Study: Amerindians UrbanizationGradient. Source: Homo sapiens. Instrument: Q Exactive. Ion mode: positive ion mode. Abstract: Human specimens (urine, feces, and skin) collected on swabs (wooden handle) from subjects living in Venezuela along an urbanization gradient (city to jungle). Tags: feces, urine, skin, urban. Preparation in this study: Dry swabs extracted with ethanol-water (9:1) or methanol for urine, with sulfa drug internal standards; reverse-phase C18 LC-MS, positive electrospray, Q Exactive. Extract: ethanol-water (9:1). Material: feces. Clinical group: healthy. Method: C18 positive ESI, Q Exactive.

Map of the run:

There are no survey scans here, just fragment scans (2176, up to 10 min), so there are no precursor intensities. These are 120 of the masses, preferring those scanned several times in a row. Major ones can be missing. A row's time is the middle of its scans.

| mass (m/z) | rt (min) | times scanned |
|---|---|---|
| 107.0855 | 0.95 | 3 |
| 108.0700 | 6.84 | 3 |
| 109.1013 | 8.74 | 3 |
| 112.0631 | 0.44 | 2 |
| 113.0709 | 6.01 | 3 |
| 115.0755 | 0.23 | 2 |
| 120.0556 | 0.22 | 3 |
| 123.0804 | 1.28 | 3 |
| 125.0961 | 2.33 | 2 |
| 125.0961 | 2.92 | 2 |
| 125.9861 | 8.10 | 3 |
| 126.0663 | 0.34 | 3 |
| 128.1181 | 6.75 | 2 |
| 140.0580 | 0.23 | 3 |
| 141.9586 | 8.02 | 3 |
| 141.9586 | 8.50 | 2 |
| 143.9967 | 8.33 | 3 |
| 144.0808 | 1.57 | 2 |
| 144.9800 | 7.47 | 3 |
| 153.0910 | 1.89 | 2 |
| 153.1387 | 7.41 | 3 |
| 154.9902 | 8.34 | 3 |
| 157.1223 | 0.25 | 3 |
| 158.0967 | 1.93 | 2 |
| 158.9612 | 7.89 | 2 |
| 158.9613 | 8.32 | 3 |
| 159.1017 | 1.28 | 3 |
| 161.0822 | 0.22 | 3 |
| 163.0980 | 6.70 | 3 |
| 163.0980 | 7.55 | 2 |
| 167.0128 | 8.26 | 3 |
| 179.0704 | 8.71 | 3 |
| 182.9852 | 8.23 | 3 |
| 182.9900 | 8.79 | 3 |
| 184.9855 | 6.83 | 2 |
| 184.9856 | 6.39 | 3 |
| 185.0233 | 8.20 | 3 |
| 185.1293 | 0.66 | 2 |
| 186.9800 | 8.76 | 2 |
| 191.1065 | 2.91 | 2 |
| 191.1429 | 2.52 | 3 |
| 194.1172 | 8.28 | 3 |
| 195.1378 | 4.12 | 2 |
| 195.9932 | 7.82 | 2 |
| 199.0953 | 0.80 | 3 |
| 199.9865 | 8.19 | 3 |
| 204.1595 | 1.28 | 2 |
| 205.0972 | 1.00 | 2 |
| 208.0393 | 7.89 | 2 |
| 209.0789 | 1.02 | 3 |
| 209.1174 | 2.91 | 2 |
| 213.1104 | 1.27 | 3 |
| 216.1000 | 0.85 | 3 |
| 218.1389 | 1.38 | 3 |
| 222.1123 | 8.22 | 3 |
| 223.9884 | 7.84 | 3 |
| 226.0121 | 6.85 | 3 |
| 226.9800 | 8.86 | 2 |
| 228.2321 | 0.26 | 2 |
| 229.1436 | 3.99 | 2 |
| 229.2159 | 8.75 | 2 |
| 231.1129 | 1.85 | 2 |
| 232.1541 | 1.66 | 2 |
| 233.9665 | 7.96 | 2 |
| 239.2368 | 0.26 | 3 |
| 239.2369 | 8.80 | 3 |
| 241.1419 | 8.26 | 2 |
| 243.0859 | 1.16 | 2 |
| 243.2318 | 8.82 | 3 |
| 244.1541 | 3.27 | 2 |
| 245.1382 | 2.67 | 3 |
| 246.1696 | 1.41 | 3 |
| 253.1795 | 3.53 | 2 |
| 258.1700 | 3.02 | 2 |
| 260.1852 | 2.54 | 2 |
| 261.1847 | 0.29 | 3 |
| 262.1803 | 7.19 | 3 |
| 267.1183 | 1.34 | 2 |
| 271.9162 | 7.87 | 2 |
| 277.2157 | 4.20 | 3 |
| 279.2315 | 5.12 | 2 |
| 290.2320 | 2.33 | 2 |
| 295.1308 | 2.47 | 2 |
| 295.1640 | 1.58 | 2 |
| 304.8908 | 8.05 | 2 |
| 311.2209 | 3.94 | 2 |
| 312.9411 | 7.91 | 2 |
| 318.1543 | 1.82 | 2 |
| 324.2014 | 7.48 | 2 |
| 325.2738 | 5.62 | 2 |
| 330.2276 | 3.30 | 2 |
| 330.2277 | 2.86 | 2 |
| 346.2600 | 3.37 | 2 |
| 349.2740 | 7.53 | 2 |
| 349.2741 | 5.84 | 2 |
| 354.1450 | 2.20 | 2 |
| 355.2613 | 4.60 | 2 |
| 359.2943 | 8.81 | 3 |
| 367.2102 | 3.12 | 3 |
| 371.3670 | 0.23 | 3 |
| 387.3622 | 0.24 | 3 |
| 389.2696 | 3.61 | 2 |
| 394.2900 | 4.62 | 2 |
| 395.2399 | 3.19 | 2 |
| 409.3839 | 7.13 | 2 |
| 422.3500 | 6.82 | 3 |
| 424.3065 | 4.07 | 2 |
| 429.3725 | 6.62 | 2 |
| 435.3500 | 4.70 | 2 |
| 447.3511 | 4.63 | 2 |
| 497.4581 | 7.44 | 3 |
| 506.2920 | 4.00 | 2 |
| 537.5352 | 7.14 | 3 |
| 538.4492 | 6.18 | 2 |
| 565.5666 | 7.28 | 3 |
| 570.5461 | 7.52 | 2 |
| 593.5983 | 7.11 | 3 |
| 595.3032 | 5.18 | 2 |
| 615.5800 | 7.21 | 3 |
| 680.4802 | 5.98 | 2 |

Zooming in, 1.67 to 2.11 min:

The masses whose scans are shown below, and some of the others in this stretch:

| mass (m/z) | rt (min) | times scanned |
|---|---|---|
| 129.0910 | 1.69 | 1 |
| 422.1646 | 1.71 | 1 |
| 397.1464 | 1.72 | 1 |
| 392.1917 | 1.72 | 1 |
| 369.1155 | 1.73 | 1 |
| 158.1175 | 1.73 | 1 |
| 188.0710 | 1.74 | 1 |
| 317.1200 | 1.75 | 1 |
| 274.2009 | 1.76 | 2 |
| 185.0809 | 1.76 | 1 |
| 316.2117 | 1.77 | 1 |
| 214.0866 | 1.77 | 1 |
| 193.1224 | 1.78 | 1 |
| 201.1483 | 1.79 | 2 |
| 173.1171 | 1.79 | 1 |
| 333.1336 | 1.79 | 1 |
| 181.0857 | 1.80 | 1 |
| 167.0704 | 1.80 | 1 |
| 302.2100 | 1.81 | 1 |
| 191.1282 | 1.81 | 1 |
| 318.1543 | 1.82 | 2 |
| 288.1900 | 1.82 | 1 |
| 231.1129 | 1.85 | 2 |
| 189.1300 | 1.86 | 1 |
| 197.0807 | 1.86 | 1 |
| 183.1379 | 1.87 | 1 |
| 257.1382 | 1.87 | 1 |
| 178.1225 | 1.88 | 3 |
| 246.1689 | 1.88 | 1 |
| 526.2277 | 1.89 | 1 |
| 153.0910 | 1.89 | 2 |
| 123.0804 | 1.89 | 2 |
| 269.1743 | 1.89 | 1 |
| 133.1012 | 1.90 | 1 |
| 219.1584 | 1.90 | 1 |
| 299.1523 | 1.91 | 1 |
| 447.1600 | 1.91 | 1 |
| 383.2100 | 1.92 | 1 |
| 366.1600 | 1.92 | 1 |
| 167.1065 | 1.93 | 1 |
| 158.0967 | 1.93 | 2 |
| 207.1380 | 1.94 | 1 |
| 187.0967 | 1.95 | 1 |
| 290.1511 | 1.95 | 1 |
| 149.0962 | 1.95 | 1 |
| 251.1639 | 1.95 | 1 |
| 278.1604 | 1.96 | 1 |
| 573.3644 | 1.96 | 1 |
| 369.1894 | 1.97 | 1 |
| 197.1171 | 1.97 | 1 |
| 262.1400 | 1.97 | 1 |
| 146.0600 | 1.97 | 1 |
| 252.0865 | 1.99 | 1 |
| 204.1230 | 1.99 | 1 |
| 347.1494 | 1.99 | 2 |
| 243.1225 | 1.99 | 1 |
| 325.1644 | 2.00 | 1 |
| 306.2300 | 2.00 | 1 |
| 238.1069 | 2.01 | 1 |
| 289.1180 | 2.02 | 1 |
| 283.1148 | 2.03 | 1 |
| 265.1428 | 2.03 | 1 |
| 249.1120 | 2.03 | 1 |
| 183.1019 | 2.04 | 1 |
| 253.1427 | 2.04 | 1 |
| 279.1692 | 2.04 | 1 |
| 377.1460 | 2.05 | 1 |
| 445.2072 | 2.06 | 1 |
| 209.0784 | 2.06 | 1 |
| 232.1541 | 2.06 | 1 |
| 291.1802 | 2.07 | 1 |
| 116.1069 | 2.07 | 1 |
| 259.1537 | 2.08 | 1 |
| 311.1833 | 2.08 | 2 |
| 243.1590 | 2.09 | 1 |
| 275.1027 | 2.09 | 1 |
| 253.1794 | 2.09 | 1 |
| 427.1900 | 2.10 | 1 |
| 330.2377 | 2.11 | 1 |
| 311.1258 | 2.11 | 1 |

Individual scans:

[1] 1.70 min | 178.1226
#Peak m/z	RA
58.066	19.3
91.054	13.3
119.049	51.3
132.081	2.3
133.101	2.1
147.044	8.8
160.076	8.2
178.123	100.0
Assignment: Composition C11H16NO+; not identified further.
Peaks: m/z 58.066 C3H8N+ | m/z 91.054 C7H7+ loss of C4H9NO | m/z 119.049 C8H7O+ loss of C3H9N | m/z 132.081 C9H10N+ loss of C2H6O | m/z 178.123 precursor
Structure candidates for C11H16NO [M]+, most likely first: 16% (2-formylphenyl)methyl-trimethylazanium, C[N+](C)(C)Cc1ccccc1C=O | 9% trimethyl(phenacyl)azanium, C[N+](C)(C)CC(=O)c1ccccc1 | 6% (3-formylphenyl)methyl-trimethylazanium, C[N+](C)(C)Cc1cccc(C=O)c1 | 69% not listed

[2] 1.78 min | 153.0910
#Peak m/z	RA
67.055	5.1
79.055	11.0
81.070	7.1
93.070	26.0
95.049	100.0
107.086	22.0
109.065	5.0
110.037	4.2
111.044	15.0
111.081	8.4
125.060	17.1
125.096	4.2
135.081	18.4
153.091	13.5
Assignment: Composition C9H13O2+; not identified further.
Peaks: m/z 67.055 C5H7+ loss of C4H6O2 | m/z 79.055 C6H7+ loss of C3H6O2 | m/z 81.070 C6H9+ loss of C3H4O2 | m/z 93.070 C7H9+ loss of C2H4O2 | m/z 95.049 C6H7O+ loss of C3H6O | m/z 107.086 C8H11+ loss of CH2O2 | m/z 109.065 C7H9O+ loss of C2H4O | m/z 111.044 C6H7O2+ loss of C3H6 | m/z 111.081 C7H11O+ loss of C2H2O | m/z 125.060 C7H9O2+ loss of C2H4 | m/z 135.081 C9H11O+ loss of H2O | m/z 153.091 precursor

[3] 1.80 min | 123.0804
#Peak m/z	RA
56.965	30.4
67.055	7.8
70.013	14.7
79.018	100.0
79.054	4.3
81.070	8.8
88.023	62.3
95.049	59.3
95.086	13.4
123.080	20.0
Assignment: C8H11O+; most likely C8H10O as [M+H]+. No structure assigned.
Peaks: m/z 67.055 C5H7+ loss of C3H4O | m/z 79.018 C5H3O+ loss of C3H8 | m/z 79.054 C6H7+ loss of C2H4O | m/z 81.070 C6H9+ loss of C2H2O | m/z 95.049 C6H7O+ loss of C2H4 | m/z 95.086 C7H11+ loss of CO | m/z 123.080 precursor
Structure candidates for C8H10O [M+H]+, most likely first: 3% 4-Ethylphenol, CCc1ccc(O)cc1 | 3% 1-Phenylethanol, CC(O)c1ccccc1 | 3% 2-Methylbenzyl alcohol, Cc1ccccc1CO | 3% 2,6-Xylenol, Cc1cccc(C)c1O | 88% not listed

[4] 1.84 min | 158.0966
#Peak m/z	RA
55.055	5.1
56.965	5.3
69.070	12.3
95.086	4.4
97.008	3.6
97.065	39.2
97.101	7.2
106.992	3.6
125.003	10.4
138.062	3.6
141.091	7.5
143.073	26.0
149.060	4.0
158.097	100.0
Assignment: Ion formula probably C11H12N+. This scan alone may not settle the call.

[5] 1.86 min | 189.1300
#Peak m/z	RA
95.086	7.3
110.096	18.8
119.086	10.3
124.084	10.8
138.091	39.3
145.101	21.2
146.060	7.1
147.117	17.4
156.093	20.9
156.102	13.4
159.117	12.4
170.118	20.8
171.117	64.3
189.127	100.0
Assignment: Ion formula probably C9H18NO3+. What was isolated is the M+1 isotope of that ion.

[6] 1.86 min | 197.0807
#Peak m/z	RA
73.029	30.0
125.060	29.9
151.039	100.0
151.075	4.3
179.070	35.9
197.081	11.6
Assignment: [M+H]+ of C10H12O4; best candidate, uncertain: beta-Hydroxypropiovanillone, COc1cc(C(=O)CCO)ccc1O. Likely class: Organooxygen compounds.
Peaks: m/z 73.029 C3H5O2+ | m/z 125.060 C7H9O2+ loss of C3H4O2 | m/z 151.039 C8H7O3+ loss of C2H6O | m/z 151.075 C9H11O2+ loss of CH2O2 | m/z 179.070 C10H11O3+ loss of H2O | m/z 197.081 precursor
Structure candidates for C10H12O4 [M+H]+, most likely first: 58% beta-Hydroxypropiovanillone, COc1cc(C(=O)CCO)ccc1O | 3% 3-hydroxy-1-(3-hydroxy-4-methoxyphenyl)propan-1-one, COc1ccc(C(=O)CCO)cc1O | 39% not listed

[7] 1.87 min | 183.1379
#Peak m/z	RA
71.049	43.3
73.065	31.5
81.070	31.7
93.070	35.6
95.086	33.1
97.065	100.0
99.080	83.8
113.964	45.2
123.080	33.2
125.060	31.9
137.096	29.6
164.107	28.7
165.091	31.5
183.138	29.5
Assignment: C11H19O2+; most likely C11H18O2 as [M+H]+. No structure assigned.
Peaks: m/z 71.049 C4H7O+ | m/z 73.065 C4H9O+ | m/z 81.070 C6H9+ | m/z 93.070 C7H9+ loss of C4H10O2 | m/z 95.086 C7H11+ loss of C4H8O2 | m/z 97.065 C6H9O+ loss of C5H10O | m/z 99.080 C6H11O+ loss of C5H8O | m/z 123.080 C8H11O+ loss of C3H8O | m/z 125.060 C7H9O2+ loss of C4H10 | m/z 137.096 C9H13O+ loss of C2H6O | m/z 183.138 precursor

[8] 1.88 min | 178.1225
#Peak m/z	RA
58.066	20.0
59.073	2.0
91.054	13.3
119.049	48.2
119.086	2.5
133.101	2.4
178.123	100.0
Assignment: Composition C11H16NO+; not identified further.
Peaks: m/z 58.066 C3H8N+ | m/z 91.054 C7H7+ loss of C4H9NO | m/z 119.049 C8H7O+ loss of C3H9N | m/z 119.086 C9H11+ loss of C2H5NO | m/z 178.123 precursor
Structure candidates for C11H16NO [M]+, most likely first: 16% (2-formylphenyl)methyl-trimethylazanium, C[N+](C)(C)Cc1ccccc1C=O | 9% trimethyl(phenacyl)azanium, C[N+](C)(C)CC(=O)c1ccccc1 | 6% (3-formylphenyl)methyl-trimethylazanium, C[N+](C)(C)Cc1cccc(C=O)c1 | 69% not listed

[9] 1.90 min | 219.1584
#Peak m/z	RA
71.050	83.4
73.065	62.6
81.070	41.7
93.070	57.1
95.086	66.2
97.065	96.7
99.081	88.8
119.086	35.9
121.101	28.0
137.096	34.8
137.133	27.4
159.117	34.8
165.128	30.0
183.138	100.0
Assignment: C11H23O4+; most likely C11H22O4 as [M+H]+. No structure assigned.
Peaks: m/z 71.050 C4H7O+ | m/z 73.065 C4H9O+ | m/z 81.070 C6H9+ | m/z 93.070 C7H9+ | m/z 95.086 C7H11+ | m/z 97.065 C6H9O+ | m/z 99.081 C6H11O+ | m/z 119.086 C9H11+ | m/z 137.096 C9H13O+ | m/z 137.133 C10H17+ | m/z 165.128 C11H17O+ loss of 3 H2O | m/z 183.138 C11H19O2+ loss of 2 H2O

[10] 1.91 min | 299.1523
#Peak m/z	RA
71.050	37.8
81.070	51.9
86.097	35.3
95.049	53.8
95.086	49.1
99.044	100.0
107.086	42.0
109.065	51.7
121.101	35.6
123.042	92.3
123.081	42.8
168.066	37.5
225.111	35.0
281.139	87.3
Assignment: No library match. Tentative formulas, best first: C16H19N4O2+ 0.45. Low-mass fragments fit 107.086 C8H11+, 95.086 C7H11+, 86.097 C5H12N+, 81.070 C6H9+, 71.050 C4H7O+.

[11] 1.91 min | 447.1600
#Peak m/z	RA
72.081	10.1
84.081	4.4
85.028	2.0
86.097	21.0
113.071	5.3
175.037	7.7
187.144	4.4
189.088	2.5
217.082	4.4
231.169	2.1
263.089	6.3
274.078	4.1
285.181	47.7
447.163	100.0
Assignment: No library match. Tentative formulas, best first: C18H27N2O11+ 0.35. Low-mass fragments fit 113.071 C5H9N2O+, 86.097 C5H12N+, 84.081 C5H10N+, 72.081 C4H10N+.

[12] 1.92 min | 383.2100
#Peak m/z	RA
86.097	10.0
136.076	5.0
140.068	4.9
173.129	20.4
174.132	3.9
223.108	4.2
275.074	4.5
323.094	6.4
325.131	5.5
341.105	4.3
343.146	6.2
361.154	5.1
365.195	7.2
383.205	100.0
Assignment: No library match. Formula: undetermined. Low-mass fragments fit 86.097 C5H12N+.

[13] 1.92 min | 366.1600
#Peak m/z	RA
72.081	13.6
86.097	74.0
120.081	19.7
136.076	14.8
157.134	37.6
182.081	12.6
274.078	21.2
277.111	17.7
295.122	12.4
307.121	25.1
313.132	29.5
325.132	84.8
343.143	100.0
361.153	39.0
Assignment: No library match. Formula: undetermined. Low-mass fragments fit 120.081 C8H10N+, 86.097 C5H12N+, 72.081 C4H10N+.

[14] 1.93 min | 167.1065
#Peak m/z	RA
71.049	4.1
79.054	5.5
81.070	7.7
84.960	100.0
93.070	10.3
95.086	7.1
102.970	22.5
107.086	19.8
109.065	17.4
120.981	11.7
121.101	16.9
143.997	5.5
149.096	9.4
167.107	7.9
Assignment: C10H15O2+; most likely C10H14O2 as [M+H]+. No structure assigned. Much of the strong signal is not assigned to this ion.

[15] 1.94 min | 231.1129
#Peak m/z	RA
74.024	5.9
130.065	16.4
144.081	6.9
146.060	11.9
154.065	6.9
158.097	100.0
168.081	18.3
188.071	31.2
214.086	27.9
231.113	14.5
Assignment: Putatively Tetrahydroharman-3-carboxylic acid (C13H14N2O2, [M+H]+): CC1NC(C(=O)O)Cc2c1[nH]c1ccccc21. Belongs to Alkaloids and derivatives > Harmala alkaloids.
Peaks: m/z 74.024 C2H4NO2+ | m/z 130.065 C9H8N+ indolylmethyl (quinolinium) | m/z 144.081 C10H10N+ loss of C3H5NO2 | m/z 146.060 C9H8NO+ loss of C4H7NO | m/z 154.065 C11H8N+ loss of C2H7NO2 | m/z 158.097 C11H12N+ loss of C2H3NO2 | m/z 168.081 C12H10N+ loss of CH5NO2 | m/z 188.071 C11H10NO2+ loss of C2H5N | m/z 214.086 C13H12NO2+ loss of NH3 | m/z 231.113 precursor

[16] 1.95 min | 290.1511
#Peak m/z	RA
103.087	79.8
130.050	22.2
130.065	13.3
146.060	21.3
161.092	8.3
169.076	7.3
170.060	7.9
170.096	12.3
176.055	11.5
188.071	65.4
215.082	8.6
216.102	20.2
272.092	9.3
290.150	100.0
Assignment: C15H20N3O3+; most likely C15H19N3O3 as [M+H]+. No structure assigned.
Peaks: m/z 103.087 C4H11N2O+ | m/z 130.050 C5H8NO3+ | m/z 130.065 C9H8N+ | m/z 146.060 C9H8NO+ | m/z 161.092 C6H13N2O3+ | m/z 169.076 C11H9N2+ | m/z 170.060 C11H8NO+ | m/z 170.096 C12H12N+ | m/z 188.071 C11H10NO2+ | m/z 215.082 C12H11N2O2+ loss of C3H9NO | m/z 216.102 C13H14NO2+ loss of C2H6N2O | m/z 290.150 precursor

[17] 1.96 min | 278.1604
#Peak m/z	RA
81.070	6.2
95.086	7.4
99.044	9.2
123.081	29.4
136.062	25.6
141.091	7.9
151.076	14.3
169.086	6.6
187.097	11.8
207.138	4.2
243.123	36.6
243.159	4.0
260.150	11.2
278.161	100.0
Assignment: Composition C12H24NO6+; not identified further. This scan alone may not settle the call.
Peaks: m/z 81.070 C6H9+ | m/z 95.086 C7H11+ | m/z 99.044 C5H7O2+ | m/z 123.081 C8H11O+ | m/z 141.091 C8H13O2+ | m/z 151.076 C9H11O2+ | m/z 169.086 C9H13O3+ | m/z 187.097 C9H15O4+ loss of C3H9NO2 | m/z 243.123 C12H19O5+ loss of H2O + NH3 | m/z 260.150 C12H22NO5+ loss of H2O | m/z 278.161 precursor

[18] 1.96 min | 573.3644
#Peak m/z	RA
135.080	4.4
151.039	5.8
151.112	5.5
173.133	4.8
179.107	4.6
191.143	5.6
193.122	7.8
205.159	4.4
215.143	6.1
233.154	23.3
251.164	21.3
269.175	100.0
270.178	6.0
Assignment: Composition C30H53O10+; not identified further.
Peaks: m/z 135.080 C9H11O+ | m/z 151.039 C8H7O3+ | m/z 151.112 C10H15O+ | m/z 173.133 C13H17+ | m/z 179.107 C11H15O2+ | m/z 191.143 C13H19O+ | m/z 193.122 C12H17O2+ | m/z 205.159 C14H21O+ | m/z 215.143 C15H19O+ | m/z 233.154 C15H21O2+ | m/z 251.164 C15H23O3+ | m/z 269.175 C15H25O4+

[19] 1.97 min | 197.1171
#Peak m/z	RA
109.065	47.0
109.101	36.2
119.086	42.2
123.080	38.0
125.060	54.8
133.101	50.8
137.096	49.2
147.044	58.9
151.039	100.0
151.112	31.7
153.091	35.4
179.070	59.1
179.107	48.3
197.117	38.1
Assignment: Composition C11H17O3+; not identified further.
Peaks: m/z 109.065 C7H9O+ loss of C4H8O2 | m/z 109.101 C8H13+ loss of C3H4O3 | m/z 119.086 C9H11+ loss of C2H6O3 | m/z 123.080 C8H11O+ loss of C3H6O2 | m/z 125.060 C7H9O2+ loss of C4H8O | m/z 137.096 C9H13O+ loss of C2H4O2 | m/z 151.112 C10H15O+ loss of CH2O2 | m/z 153.091 C9H13O2+ loss of C2H4O | m/z 179.107 C11H15O2+ loss of H2O | m/z 197.117 precursor
Structure candidates for C11H16O3 [M+H]+, most likely first: 10% Loliolide, CC1(C)CC(O)CC2(C)OC(=O)C=C12 | 90% not listed

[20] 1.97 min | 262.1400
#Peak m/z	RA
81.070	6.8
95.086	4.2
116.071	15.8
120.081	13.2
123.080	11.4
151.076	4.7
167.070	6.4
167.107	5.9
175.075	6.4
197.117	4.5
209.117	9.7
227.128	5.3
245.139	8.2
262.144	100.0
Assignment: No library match. Tentative formulas, best first: C10H20N3O5+ 0.40. Low-mass fragments fit 120.081 C8H10N+, 116.071 C5H10NO2+, 95.086 C7H11+, 81.070 C6H9+.

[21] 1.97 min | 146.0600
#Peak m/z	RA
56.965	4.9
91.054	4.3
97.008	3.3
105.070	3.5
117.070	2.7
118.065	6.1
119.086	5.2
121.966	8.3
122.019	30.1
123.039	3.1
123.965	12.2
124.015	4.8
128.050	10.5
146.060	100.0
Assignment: Composition C9H8NO+; not identified further.

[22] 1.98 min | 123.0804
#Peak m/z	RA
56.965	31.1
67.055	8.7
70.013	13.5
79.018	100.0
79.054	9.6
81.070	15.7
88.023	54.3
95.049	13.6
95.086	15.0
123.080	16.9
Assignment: C8H11O+; most likely C8H10O as [M+H]+. No structure assigned.
Peaks: m/z 67.055 C5H7+ loss of C3H4O | m/z 79.018 C5H3O+ loss of C3H8 | m/z 79.054 C6H7+ loss of C2H4O | m/z 81.070 C6H9+ loss of C2H2O | m/z 95.049 C6H7O+ loss of C2H4 | m/z 95.086 C7H11+ loss of CO | m/z 123.080 precursor

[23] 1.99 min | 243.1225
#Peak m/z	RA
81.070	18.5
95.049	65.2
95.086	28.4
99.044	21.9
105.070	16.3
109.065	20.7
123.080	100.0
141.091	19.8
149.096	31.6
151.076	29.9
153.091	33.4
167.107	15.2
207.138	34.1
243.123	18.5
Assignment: C12H19O5+; most likely C12H18O5 as [M+H]+. No structure assigned.
Peaks: m/z 81.070 C6H9+ | m/z 95.049 C6H7O+ | m/z 95.086 C7H11+ | m/z 99.044 C5H7O2+ | m/z 105.070 C8H9+ | m/z 109.065 C7H9O+ | m/z 123.080 C8H11O+ | m/z 141.091 C8H13O2+ | m/z 149.096 C10H13O+ loss of C2H6O4 | m/z 151.076 C9H11O2+ loss of C3H8O3 | m/z 153.091 C9H13O2+ loss of C3H6O3 | m/z 167.107 C10H15O2+ loss of C2H4O3 | m/z 243.123 precursor

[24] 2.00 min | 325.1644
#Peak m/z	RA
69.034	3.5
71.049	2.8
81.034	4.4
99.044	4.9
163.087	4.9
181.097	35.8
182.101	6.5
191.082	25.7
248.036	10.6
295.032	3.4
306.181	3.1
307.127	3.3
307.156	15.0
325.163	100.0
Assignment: Ion formula probably C15H26NaO6+. This scan alone may not settle the call.

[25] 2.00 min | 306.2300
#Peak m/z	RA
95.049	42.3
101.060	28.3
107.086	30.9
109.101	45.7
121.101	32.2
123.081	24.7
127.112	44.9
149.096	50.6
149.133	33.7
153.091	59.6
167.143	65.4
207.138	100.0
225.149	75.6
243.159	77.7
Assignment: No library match. Formula: undetermined.

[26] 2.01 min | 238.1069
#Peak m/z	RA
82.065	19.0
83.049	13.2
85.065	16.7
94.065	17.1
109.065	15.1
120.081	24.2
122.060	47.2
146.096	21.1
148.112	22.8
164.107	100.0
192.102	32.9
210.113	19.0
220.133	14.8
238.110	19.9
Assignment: C12H16NO4+; most likely C12H15NO4 as [M+H]+. No structure assigned.
Peaks: m/z 82.065 C5H8N+ | m/z 83.049 C5H7O+ | m/z 85.065 C5H9O+ | m/z 94.065 C6H8N+ | m/z 109.065 C7H9O+ | m/z 120.081 C8H10N+ | m/z 122.060 C7H8NO+ | m/z 146.096 C10H12N+ loss of C2H4O4 | m/z 148.112 C10H14N+ loss of C2H2O4 | m/z 164.107 C10H14NO+ loss of C2H2O3 | m/z 192.102 C11H14NO2+ loss of CH2O2 | m/z 210.113 C11H16NO3+ loss of CO | m/z 238.110 precursor

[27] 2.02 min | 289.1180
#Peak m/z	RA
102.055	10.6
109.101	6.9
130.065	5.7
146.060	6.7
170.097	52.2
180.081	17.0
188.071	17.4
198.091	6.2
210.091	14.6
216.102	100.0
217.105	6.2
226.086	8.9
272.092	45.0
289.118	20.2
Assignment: Composition C15H17N2O4+; not identified further.
Peaks: m/z 102.055 C4H8NO2+ | m/z 109.101 C8H13+ | m/z 130.065 C9H8N+ | m/z 146.060 C9H8NO+ | m/z 170.097 C12H12N+ | m/z 180.081 C13H10N+ | m/z 188.071 C11H10NO2+ | m/z 198.091 C13H12NO+ loss of C2H5NO3 | m/z 210.091 C14H12NO+ loss of CH5NO3 | m/z 216.102 C13H14NO2+ loss of C2H3NO2 | m/z 226.086 C14H12NO2+ loss of CH5NO2 | m/z 272.092 C15H14NO4+ loss of NH3 | m/z 289.118 precursor

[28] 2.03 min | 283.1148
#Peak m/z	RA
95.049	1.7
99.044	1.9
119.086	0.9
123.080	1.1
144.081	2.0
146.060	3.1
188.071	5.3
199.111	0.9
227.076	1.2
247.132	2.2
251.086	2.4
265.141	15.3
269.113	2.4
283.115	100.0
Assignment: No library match. Formula: undetermined. Low-mass fragments fit 144.081 C10H10N+, 119.086 C9H11+.

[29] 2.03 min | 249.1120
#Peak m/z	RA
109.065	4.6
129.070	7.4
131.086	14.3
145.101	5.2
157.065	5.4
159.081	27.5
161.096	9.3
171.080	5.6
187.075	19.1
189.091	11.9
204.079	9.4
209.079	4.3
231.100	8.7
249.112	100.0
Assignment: Composition C14H17O4+; not identified further.
Peaks: m/z 109.065 C7H9O+ | m/z 129.070 C10H9+ | m/z 131.086 C10H11+ | m/z 145.101 C11H13+ | m/z 157.065 C11H9O+ loss of C3H8O3 | m/z 159.081 C11H11O+ loss of C3H6O3 | m/z 161.096 C11H13O+ loss of C3H4O3 | m/z 171.080 C12H11O+ loss of C2H6O3 | m/z 187.075 C12H11O2+ loss of C2H6O2 | m/z 189.091 C12H13O2+ loss of C2H4O2 | m/z 204.079 C12H12O3+• | m/z 249.112 precursor

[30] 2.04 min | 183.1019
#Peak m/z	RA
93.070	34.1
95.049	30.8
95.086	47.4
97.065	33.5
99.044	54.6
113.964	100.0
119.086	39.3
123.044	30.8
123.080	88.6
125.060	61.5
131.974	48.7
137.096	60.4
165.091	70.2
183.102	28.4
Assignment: C10H15O3+; most likely C10H14O3 as [M+H]+. No structure assigned.
Peaks: m/z 93.070 C7H9+ loss of C3H6O3 | m/z 95.049 C6H7O+ loss of C4H8O2 | m/z 95.086 C7H11+ loss of C3H4O3 | m/z 97.065 C6H9O+ loss of C4H6O2 | m/z 99.044 C5H7O2+ loss of C5H8O | m/z 119.086 C9H11+ loss of CH2O2 + H2O | m/z 123.044 C7H7O2+ loss of C3H8O | m/z 123.080 C8H11O+ loss of C2H4O2 | m/z 125.060 C7H9O2+ loss of C3H6O | m/z 137.096 C9H13O+ loss of CH2O2 | m/z 165.091 C10H13O2+ loss of H2O | m/z 183.102 precursor

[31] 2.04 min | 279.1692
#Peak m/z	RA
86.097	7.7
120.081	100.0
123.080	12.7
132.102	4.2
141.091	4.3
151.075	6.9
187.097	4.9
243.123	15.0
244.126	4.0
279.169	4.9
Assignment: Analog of H-Tyr-Ile-OH (CCC(C)C(NC(=O)C(N)Cc1ccc(O)cc1)C(=O)O); mass difference -15.9949, -O. So [M+H]+ of C15H22N2O3. Treat the relationship as a lead only.
Peaks: m/z 86.097 C5H12N+ | m/z 120.081 C8H10N+ | m/z 132.102 C6H14NO2+ | m/z 279.169 precursor

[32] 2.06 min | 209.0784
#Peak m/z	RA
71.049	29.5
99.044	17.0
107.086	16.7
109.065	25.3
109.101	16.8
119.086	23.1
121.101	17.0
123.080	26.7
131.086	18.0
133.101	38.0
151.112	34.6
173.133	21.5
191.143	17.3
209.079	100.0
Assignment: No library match. Formula: undetermined. Low-mass fragments fit 109.101 C8H13+, 107.086 C8H11+.

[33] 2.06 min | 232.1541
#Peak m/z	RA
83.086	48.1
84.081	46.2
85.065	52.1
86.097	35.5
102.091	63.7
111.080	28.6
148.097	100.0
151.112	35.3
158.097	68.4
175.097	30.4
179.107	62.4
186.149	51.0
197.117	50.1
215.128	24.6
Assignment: Composition C11H22NO4+; not identified further.
Peaks: m/z 83.086 C6H11+ | m/z 85.065 C5H9O+ | m/z 111.080 C7H11O+ | m/z 151.112 C10H15O+ | m/z 175.097 C8H15O4+ loss of C3H7N | m/z 179.107 C11H15O2+ loss of 2 H2O + NH3 | m/z 186.149 C10H20NO2+ loss of CH2O2 | m/z 197.117 C11H17O3+ loss of H2O + NH3 | m/z 215.128 C11H19O4+ loss of NH3

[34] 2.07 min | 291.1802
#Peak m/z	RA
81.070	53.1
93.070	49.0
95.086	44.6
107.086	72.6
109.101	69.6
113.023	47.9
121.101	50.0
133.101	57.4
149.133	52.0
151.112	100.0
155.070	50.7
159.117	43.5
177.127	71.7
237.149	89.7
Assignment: C14H27O6+; most likely C14H26O6 as [M+H]+. No structure assigned.
Peaks: m/z 81.070 C6H9+ | m/z 93.070 C7H9+ | m/z 95.086 C7H11+ | m/z 107.086 C8H11+ | m/z 109.101 C8H13+ | m/z 113.023 C5H5O3+ | m/z 149.133 C11H17+ | m/z 151.112 C10H15O+ | m/z 155.070 C8H11O3+ | m/z 159.117 C12H15+ | m/z 177.127 C12H17O+ | m/z 237.149 C14H21O3+ loss of 3 H2O

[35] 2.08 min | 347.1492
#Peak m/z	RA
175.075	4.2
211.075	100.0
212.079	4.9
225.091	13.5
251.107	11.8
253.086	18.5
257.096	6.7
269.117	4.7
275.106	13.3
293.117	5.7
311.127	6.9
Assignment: Tentatively Oc1ccc2cc1-c1cc(ccc1O)CC(O)C(O)CC(O)C(O)C2 or a related isomer (C19H22O6, [M+H]+).
Peaks: m/z 175.075 C11H11O2+ | m/z 211.075 C14H11O2+ | m/z 225.091 C15H13O2+ | m/z 251.107 C17H15O2+ | m/z 253.086 C16H13O3+ | m/z 257.096 C19H13O+ | m/z 269.117 C17H17O3+ loss of C2H6O3 | m/z 275.106 C19H15O2+ | m/z 293.117 C19H17O3+ loss of 3 H2O | m/z 311.127 C19H19O4+ loss of 2 H2O
Structure candidates for C19H22O6 [M+H]+, most likely first: 35% Oc1ccc2cc1-c1cc(ccc1O)CC(O)C(O)CC(O)C(O)C2 | 11% Oc1ccc2cc1-c1cc(ccc1O)CC(O)C(O)C(O)CC(O)C2 | 54% not listed

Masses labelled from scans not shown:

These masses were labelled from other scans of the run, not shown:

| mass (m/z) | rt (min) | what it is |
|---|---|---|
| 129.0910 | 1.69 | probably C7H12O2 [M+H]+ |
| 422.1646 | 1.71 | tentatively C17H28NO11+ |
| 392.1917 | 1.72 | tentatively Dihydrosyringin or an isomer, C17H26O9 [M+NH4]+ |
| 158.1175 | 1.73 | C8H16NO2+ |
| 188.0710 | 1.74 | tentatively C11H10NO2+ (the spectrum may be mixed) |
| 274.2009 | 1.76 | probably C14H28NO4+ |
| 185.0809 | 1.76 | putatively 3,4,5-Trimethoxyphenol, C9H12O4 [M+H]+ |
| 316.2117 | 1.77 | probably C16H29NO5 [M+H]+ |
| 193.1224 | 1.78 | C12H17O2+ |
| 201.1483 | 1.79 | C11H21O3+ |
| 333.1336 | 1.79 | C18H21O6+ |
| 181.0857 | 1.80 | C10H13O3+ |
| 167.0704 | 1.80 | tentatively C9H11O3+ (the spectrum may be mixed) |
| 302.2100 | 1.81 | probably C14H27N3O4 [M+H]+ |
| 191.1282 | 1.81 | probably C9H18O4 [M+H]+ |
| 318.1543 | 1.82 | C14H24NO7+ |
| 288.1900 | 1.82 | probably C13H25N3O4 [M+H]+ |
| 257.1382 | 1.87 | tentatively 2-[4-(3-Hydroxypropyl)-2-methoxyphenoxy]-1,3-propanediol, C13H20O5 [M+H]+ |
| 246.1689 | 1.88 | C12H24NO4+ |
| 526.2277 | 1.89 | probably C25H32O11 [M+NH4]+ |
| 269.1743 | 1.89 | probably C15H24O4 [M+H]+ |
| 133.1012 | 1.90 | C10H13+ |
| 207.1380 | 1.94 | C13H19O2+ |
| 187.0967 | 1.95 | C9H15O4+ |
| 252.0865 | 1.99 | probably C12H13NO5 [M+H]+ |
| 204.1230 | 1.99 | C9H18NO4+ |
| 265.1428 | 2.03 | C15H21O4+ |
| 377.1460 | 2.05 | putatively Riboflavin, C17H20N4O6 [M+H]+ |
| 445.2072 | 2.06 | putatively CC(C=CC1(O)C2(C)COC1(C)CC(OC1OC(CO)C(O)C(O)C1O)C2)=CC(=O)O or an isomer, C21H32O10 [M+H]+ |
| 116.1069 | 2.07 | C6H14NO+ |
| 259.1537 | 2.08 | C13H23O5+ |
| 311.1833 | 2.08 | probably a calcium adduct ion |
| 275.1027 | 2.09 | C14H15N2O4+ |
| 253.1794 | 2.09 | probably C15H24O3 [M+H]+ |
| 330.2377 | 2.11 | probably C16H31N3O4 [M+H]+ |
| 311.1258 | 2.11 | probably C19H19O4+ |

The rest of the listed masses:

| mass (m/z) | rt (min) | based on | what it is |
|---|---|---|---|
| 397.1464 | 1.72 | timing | probably [M+Na]+ of the molecule that gives 392.1917 (tentatively Dihydrosyringin or an isomer) |
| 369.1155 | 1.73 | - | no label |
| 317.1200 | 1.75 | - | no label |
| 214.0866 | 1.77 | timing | probably [M+H-NH3]+ of the molecule that gives 231.1129 (putatively Tetrahydroharman-3-carboxylic acid) |
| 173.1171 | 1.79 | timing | probably [M+H-H2O]+ of the molecule that gives 191.1282 (C9H18O4) |
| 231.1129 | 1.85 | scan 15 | putatively Tetrahydroharman-3-carboxylic acid, C13H14N2O2 [M+H]+ |
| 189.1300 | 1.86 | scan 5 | perhaps an isotope peak of C9H18NO3+ |
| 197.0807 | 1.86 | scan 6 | tentatively beta-Hydroxypropiovanillone, C10H12O4 [M+H]+ |
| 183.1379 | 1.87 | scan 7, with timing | probably [M+H-2H2O]+ of the molecule that gives 219.1584 (C11H22O4) |
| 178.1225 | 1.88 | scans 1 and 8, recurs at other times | C11H16NO+ (perhaps background, or a peak's tail) |
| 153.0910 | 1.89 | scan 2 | C9H13O2+ |
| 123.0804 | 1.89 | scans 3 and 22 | probably C8H10O [M+H]+ |
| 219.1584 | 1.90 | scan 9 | probably C11H22O4 [M+H]+ |
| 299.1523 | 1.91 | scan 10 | no label |
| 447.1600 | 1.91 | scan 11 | no label |
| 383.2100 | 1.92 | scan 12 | no label |
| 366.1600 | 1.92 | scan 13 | no label |
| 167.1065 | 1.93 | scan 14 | probably C10H14O2 [M+H]+ (the spectrum may be mixed) |
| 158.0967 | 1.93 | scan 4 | tentatively C11H12N+ |
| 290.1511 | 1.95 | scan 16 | probably C15H19N3O3 [M+H]+ |
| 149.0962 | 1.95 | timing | probably [M+H-H2O]+ of the molecule that gives 167.1065 (C10H14O2) |
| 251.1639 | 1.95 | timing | probably [M+H-H2O]+ of the molecule that gives 269.1743 (C15H24O4) |
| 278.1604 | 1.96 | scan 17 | probably C12H24NO6+ |
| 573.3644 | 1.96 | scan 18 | C30H53O10+ |
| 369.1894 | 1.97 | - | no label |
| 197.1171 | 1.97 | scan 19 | C11H17O3+ |
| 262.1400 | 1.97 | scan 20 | no label |
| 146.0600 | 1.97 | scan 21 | probably C9H8NO+ |
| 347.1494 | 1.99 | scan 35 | tentatively Oc1ccc2cc1-c1cc(ccc1O)CC(O)C(O)CC(O)C(O)C2 or an isomer, C19H22O6 [M+H]+ |
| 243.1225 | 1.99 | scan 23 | probably C12H18O5 [M+H]+ |
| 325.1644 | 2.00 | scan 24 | tentatively C15H26NaO6+ |
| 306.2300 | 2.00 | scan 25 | no label |
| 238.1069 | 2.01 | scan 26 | probably C12H15NO4 [M+H]+ |
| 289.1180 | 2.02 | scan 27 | C15H17N2O4+ |
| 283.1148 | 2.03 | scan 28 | no label |
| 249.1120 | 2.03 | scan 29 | C14H17O4+ |
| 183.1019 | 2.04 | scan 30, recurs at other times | probably C10H14O3 [M+H]+ (perhaps background, or a peak's tail) |
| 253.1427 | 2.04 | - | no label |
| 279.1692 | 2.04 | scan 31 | probably C15H22N2O3 [M+H]+ |
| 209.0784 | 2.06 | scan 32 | no label |
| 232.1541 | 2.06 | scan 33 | C11H22NO4+ |
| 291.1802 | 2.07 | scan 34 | probably C14H26O6 [M+H]+ |
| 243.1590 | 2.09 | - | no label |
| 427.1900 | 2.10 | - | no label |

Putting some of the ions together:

- At 1.72 min, 2 masses probably come from one molecule, tentatively Dihydrosyringin or an isomer (C17H26O9): 392.1917 [M+NH4]+ and 397.1464 [M+Na]+.
- At 1.81 min, 2 masses probably come from one molecule, C9H18O4: 191.1282 [M+H]+ and 173.1171 [M+H-H2O]+.
- At 1.85 min, 2 masses probably come from one molecule, putatively Tetrahydroharman-3-carboxylic acid (C13H14N2O2): 231.1129 [M+H]+ and 214.0866 [M+H-NH3]+.
- At 1.89 min, 2 masses probably come from one molecule, C15H24O4: 269.1743 [M+H]+ and 251.1639 [M+H-H2O]+.
- At 1.90 min, 2 masses probably come from one molecule, C11H22O4: 219.1584 [M+H]+ and 183.1379 [M+H-2H2O]+.
- At 1.93 min, 2 masses probably come from one molecule, C10H14O2: 167.1065 [M+H]+ and 149.0962 [M+H-H2O]+.